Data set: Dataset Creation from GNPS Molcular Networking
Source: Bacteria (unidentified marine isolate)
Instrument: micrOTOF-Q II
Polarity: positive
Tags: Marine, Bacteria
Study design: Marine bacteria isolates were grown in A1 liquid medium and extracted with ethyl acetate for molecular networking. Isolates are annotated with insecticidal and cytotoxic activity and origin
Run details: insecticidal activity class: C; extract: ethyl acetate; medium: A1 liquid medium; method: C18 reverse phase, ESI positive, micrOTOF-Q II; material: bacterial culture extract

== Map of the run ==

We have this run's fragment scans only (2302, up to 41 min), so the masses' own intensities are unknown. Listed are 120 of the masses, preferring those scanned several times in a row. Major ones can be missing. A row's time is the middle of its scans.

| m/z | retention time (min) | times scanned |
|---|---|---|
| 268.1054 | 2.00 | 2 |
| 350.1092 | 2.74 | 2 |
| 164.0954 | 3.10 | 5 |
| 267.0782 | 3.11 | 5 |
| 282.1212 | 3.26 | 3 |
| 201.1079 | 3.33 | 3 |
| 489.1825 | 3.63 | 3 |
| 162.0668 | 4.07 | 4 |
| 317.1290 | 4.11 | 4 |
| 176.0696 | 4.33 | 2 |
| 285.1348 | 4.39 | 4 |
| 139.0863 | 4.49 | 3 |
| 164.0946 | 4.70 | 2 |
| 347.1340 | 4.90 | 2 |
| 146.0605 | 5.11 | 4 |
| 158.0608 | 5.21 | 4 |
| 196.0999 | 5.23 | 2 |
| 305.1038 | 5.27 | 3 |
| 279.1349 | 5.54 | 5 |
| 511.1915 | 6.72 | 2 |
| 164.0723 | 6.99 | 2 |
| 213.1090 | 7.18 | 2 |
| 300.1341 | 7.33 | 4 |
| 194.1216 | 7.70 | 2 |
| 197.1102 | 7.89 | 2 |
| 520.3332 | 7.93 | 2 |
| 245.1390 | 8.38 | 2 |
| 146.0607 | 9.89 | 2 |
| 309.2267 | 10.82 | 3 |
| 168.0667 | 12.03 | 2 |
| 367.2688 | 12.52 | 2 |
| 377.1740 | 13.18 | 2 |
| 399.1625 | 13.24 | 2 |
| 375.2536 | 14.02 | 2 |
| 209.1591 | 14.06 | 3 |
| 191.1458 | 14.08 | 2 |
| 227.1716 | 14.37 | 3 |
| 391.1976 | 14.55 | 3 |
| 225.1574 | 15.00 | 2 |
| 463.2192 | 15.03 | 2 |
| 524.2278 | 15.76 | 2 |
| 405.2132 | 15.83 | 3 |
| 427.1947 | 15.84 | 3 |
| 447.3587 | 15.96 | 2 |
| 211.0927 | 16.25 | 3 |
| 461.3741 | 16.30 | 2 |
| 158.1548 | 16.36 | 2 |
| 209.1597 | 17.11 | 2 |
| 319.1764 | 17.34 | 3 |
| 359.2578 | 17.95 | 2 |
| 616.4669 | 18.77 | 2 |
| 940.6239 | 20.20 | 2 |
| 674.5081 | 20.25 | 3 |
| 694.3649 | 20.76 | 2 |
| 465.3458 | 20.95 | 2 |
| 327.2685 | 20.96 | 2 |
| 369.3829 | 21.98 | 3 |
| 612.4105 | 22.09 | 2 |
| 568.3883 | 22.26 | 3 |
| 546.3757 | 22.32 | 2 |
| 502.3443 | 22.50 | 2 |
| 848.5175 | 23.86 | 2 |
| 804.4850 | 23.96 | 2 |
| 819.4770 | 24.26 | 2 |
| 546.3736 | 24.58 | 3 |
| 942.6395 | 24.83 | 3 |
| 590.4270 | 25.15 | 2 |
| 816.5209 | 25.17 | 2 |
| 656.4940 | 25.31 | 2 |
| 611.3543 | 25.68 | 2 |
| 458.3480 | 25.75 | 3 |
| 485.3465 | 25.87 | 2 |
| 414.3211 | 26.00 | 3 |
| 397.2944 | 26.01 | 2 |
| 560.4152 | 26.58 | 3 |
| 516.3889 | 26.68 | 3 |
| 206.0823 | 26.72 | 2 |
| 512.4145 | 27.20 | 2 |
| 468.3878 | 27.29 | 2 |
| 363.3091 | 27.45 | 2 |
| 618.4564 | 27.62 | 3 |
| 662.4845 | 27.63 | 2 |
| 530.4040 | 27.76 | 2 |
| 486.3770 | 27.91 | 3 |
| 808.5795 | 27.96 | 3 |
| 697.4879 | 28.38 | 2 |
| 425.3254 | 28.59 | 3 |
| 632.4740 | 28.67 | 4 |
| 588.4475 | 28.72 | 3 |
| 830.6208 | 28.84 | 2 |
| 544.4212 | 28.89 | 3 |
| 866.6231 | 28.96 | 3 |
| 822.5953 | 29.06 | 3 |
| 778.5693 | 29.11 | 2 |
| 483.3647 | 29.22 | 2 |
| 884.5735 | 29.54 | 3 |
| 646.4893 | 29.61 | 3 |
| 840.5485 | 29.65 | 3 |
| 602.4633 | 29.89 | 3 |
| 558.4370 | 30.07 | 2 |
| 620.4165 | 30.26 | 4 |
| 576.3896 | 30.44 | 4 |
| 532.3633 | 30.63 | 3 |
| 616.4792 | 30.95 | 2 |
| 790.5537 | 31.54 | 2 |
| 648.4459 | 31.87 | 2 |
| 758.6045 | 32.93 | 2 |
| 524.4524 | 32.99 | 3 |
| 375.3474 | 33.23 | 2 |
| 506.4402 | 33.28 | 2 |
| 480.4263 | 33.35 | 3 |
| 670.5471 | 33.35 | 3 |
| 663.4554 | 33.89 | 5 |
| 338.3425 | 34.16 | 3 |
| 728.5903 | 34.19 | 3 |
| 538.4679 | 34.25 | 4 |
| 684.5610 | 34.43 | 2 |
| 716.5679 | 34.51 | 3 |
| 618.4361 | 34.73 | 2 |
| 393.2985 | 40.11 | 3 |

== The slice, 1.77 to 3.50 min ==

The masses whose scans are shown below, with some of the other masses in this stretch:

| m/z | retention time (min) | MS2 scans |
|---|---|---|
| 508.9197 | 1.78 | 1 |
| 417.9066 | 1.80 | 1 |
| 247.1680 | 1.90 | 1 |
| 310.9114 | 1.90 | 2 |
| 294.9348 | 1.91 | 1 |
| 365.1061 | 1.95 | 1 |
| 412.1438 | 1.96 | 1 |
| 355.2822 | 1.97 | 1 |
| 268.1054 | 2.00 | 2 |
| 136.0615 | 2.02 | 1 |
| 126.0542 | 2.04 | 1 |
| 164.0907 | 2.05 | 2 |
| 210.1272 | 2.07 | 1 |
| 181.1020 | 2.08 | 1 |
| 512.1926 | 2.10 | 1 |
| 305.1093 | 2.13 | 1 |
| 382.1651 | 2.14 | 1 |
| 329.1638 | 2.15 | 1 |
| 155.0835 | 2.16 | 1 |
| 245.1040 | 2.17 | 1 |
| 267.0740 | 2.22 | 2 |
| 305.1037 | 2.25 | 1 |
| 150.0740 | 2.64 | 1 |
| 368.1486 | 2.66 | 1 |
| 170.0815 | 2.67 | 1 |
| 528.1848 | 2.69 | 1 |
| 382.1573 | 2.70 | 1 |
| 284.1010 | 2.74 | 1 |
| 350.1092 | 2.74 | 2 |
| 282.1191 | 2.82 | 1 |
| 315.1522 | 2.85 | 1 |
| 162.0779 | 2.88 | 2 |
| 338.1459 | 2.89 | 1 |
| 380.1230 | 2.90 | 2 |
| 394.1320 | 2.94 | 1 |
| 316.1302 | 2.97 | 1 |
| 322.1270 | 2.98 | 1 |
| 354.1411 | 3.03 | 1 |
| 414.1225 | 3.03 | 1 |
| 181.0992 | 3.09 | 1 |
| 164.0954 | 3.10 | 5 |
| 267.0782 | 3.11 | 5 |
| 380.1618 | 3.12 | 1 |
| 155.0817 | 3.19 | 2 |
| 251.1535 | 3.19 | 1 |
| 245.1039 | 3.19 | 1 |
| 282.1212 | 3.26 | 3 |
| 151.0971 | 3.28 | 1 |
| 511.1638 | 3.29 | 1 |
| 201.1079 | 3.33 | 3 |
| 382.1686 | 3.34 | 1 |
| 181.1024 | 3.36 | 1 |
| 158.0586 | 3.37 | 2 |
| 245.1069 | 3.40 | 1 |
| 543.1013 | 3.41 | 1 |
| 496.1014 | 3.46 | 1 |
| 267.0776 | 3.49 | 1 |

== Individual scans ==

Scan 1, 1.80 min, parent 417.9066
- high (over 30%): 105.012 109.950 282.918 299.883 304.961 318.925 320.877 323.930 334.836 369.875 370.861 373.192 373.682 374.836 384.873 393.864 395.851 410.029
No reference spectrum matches. Formula: undetermined.

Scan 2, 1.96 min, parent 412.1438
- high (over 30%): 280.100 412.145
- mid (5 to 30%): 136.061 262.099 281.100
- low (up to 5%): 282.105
C16H22N5O8+; most likely C16H21N5O8 as [M+H]+. No structure assigned. Estimated probability 0.93.
Possible structures for C16H21N5O8 [M+H]+ (probability):
O=C(O)CCCC(Nc1ncnc2c1ncn2C1OC(CO)C(O)C1O)C(=O)O (in silico), p=0.16
CC1(C(=O)[O-])Nc2c3ncn(C4OC(CO)C(O)C4O)c3nc[n+]2C(C)(O)C1O, p=0.08
other, p=0.76

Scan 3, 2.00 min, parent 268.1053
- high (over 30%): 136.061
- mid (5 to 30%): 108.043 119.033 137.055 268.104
C10H14N5O4+; most likely C10H13N5O4 as [M+H]+. No structure assigned. Estimated probability 1.00.
Peak assignments:
268.104: precursor
137.055: C3H9N2O4+
136.061: C5H6N5+
108.043: C6H6NO+

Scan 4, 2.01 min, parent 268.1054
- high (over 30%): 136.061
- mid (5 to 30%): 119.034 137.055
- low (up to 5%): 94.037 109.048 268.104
C10H14N5O4+; most likely C10H13N5O4 as [M+H]+. No structure assigned. Estimated probability 1.00.
Peak assignments:
268.104: precursor
137.055: C3H9N2O4+
136.061: C5H6N5+

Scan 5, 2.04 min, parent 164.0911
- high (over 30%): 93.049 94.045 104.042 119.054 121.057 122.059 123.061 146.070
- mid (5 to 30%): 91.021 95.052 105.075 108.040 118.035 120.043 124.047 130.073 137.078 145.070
Ion formula probably C7H10N5+. A better scan would help confirm this. Some main peaks are unassigned, so the spectrum may be mixed.

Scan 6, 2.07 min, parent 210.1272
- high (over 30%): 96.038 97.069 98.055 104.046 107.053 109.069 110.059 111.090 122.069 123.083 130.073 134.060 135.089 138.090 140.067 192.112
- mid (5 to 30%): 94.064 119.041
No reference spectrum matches. Formula: undetermined.

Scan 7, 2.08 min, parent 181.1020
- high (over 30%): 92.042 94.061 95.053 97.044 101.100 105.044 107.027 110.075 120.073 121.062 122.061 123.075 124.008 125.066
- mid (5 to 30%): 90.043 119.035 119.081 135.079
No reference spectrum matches. Formula: undetermined.

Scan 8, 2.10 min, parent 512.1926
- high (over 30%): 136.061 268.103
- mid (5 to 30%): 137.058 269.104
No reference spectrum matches. Formula candidates: C27H30NO9+ 0.28.

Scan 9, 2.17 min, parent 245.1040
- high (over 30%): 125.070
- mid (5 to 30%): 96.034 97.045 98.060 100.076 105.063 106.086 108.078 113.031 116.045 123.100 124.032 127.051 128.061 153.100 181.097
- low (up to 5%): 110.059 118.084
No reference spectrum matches. Formula candidates: C12H13N4O2+ 0.29. By mass alone: 106.086 C4H12NO2+.

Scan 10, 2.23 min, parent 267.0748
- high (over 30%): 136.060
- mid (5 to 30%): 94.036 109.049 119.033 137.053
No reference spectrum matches. Formula candidates: C8H16N2O6P+ 0.13.

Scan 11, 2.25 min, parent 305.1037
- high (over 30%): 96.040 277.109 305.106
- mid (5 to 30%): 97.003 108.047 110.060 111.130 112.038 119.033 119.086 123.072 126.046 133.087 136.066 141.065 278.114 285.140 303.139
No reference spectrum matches. Formula: undetermined. Neutral losses: CO to 277.109.

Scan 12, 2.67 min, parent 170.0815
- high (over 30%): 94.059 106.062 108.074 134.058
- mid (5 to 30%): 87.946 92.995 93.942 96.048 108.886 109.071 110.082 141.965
C8H12NO3+; most likely C8H11NO3 as [M+H]+. No structure assigned.

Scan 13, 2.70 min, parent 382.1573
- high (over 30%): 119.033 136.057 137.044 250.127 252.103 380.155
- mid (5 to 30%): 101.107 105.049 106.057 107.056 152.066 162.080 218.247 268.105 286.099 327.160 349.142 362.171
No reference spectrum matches. Formula: undetermined. By mass alone: 101.107 C5H13N2+.

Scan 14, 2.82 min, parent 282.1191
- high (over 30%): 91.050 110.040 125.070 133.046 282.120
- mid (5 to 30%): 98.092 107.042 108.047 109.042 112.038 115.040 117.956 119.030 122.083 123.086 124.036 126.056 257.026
Ion formula probably C11H16N5O4+. A better scan would help confirm this. Estimated probability 0.80.
Peak assignments:
282.120: precursor
126.056: C6H8NO2+
125.070: C6H9N2O+
112.038: C5H6NO2+
91.050: C2H7N2O2+

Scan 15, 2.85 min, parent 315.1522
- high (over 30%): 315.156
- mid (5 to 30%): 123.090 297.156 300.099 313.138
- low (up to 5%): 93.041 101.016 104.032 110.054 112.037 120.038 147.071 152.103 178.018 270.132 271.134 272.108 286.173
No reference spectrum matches. Formula: undetermined. Neutral losses: CH3NO to 270.132. By mass alone: 104.032 C3H6NO3+.

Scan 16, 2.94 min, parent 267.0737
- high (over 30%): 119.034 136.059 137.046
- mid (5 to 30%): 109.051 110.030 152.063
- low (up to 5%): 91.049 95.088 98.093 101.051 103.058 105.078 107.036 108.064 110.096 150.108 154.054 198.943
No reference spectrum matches. Formula candidates: C8H16N2O6P+ 0.08.

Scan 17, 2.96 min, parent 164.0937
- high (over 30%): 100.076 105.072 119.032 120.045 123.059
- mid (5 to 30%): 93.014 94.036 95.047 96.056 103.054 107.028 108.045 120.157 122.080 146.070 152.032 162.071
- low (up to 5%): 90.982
Ion formula probably C7H10N5+. Some main peaks are unassigned, so the spectrum may be mixed.

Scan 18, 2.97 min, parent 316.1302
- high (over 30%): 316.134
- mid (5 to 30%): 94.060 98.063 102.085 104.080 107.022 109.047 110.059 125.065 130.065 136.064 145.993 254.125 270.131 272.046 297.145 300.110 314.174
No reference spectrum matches. Formula: undetermined. Neutral losses: C6H12O6 to 136.064. By mass alone: 104.080 C3H10N3O+.

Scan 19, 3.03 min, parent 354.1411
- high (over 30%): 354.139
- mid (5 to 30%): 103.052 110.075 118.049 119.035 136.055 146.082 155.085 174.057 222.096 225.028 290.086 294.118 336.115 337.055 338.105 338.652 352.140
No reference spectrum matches. Formula: undetermined. Neutral losses: C2H4O2 to 294.118, C5H8O4 to 222.096. By mass alone: 118.049 C4H8NO3+.

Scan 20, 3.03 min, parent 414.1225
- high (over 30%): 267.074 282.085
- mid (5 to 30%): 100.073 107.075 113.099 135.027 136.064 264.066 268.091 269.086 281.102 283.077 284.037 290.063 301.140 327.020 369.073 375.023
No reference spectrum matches. Formula: undetermined.

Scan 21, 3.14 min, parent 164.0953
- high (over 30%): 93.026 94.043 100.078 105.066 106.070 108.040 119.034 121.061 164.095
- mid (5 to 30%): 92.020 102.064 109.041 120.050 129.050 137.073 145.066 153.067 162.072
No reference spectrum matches. Formula: undetermined. Neutral losses: CH2O2 + H2O to 100.078.

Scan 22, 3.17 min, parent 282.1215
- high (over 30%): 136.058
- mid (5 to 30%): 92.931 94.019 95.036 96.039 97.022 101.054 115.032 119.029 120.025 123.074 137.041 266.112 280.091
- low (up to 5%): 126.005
C11H16N5O4+; most likely C11H15N5O4 as [M+H]+. No structure assigned. A better scan would help confirm this. Estimated probability 0.80.

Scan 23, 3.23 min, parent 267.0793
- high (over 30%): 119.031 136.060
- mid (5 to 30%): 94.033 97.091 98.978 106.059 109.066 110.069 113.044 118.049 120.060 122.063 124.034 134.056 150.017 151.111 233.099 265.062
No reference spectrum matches. Formula: undetermined. By mass alone: 118.049 C4H8NO3+, 109.066 C7H9O+.

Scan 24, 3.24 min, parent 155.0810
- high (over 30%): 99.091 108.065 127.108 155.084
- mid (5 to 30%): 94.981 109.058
Ion formula probably C7H11N2O2+. Some main peaks are unassigned, so the spectrum may be mixed.

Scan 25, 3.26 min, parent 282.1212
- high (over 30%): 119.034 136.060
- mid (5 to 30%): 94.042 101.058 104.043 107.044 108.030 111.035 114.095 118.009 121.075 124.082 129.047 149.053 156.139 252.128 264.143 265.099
C11H16N5O4+; most likely C11H15N5O4 as [M+H]+. No structure assigned. Estimated probability 0.85.
Peak assignments:
121.075: C7H9N2+
107.044: C2H7N2O3+
101.058: C5H9O2+

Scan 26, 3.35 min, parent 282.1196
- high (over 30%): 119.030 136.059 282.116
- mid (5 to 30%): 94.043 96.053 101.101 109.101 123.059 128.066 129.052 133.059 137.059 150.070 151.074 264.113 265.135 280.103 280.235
C11H16N5O4+; most likely C11H15N5O4 as [M+H]+. No structure assigned. Estimated probability 0.87.
Peak assignments:
282.116: precursor
137.059: C8H9O2+
109.101: C8H13+
96.053: C4H6N3+
Possible structures for C11H15N5O4 [M+H]+ (probability):
3'-O-Methyladenosine, COC1C(CO)OC(n2cnc3c(N)ncnc32)C1O, p=0.06
CC1(CO)OC(n2cnc3c(N)ncnc32)C(O)C1O, p=0.04
other, p=0.90

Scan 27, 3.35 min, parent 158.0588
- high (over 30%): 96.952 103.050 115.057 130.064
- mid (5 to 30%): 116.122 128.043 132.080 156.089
Ion formula probably C10H8NO+. Some main peaks are unassigned, so the spectrum may be mixed.

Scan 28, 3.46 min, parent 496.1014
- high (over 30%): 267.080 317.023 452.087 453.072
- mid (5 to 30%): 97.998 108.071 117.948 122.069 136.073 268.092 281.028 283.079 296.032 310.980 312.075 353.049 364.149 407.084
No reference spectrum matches. Formula: undetermined.

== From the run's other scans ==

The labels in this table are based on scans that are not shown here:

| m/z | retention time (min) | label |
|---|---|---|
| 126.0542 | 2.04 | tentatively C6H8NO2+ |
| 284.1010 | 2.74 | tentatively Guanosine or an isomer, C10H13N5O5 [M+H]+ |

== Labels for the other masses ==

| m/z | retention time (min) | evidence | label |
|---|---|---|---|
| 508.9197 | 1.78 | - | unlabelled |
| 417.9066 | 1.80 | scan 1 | unlabelled |
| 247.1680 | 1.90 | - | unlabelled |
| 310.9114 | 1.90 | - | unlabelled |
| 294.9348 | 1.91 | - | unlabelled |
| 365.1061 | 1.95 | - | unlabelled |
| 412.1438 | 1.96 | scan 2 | probably C16H21N5O8 [M+H]+ |
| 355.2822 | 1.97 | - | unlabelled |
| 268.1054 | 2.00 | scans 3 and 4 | probably C10H13N5O4 [M+H]+ |
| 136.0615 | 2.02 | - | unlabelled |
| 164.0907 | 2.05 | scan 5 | tentatively C7H10N5+ (the spectrum may be mixed) |
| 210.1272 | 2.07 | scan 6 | unlabelled |
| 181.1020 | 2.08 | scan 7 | unlabelled |
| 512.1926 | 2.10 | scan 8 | unlabelled |
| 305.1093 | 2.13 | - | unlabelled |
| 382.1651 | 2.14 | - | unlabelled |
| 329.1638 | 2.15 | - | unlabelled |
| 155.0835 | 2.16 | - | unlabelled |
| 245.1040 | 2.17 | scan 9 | unlabelled |
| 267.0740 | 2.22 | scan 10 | unlabelled |
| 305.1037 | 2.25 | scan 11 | unlabelled |
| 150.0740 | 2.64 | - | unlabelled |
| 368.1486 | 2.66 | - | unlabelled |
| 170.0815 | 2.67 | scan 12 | probably C8H11NO3 [M+H]+ |
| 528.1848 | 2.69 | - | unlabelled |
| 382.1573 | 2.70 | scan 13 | unlabelled |
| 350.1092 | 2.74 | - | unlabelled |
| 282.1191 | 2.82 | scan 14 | tentatively C11H16N5O4+ |
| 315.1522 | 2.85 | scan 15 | unlabelled |
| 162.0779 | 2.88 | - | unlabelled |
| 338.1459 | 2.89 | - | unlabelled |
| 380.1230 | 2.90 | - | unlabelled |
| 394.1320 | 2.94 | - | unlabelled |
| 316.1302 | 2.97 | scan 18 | unlabelled |
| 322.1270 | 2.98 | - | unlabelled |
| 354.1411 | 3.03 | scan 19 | unlabelled |
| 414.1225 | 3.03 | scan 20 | unlabelled |
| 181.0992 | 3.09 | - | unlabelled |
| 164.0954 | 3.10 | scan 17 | tentatively C7H10N5+ (the spectrum may be mixed) |
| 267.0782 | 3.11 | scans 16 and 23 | unlabelled |
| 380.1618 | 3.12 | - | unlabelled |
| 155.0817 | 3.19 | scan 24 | tentatively C7H11N2O2+ (the spectrum may be mixed) |
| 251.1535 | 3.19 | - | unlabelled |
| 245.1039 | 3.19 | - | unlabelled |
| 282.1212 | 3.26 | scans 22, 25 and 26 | probably C11H15N5O4 [M+H]+ |
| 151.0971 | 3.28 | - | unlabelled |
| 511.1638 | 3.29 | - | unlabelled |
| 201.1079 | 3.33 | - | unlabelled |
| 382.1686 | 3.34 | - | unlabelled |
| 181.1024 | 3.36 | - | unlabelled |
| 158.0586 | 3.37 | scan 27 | tentatively C10H8NO+ (the spectrum may be mixed) |
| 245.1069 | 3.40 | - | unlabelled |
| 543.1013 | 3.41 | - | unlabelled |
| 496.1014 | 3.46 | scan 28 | unlabelled |
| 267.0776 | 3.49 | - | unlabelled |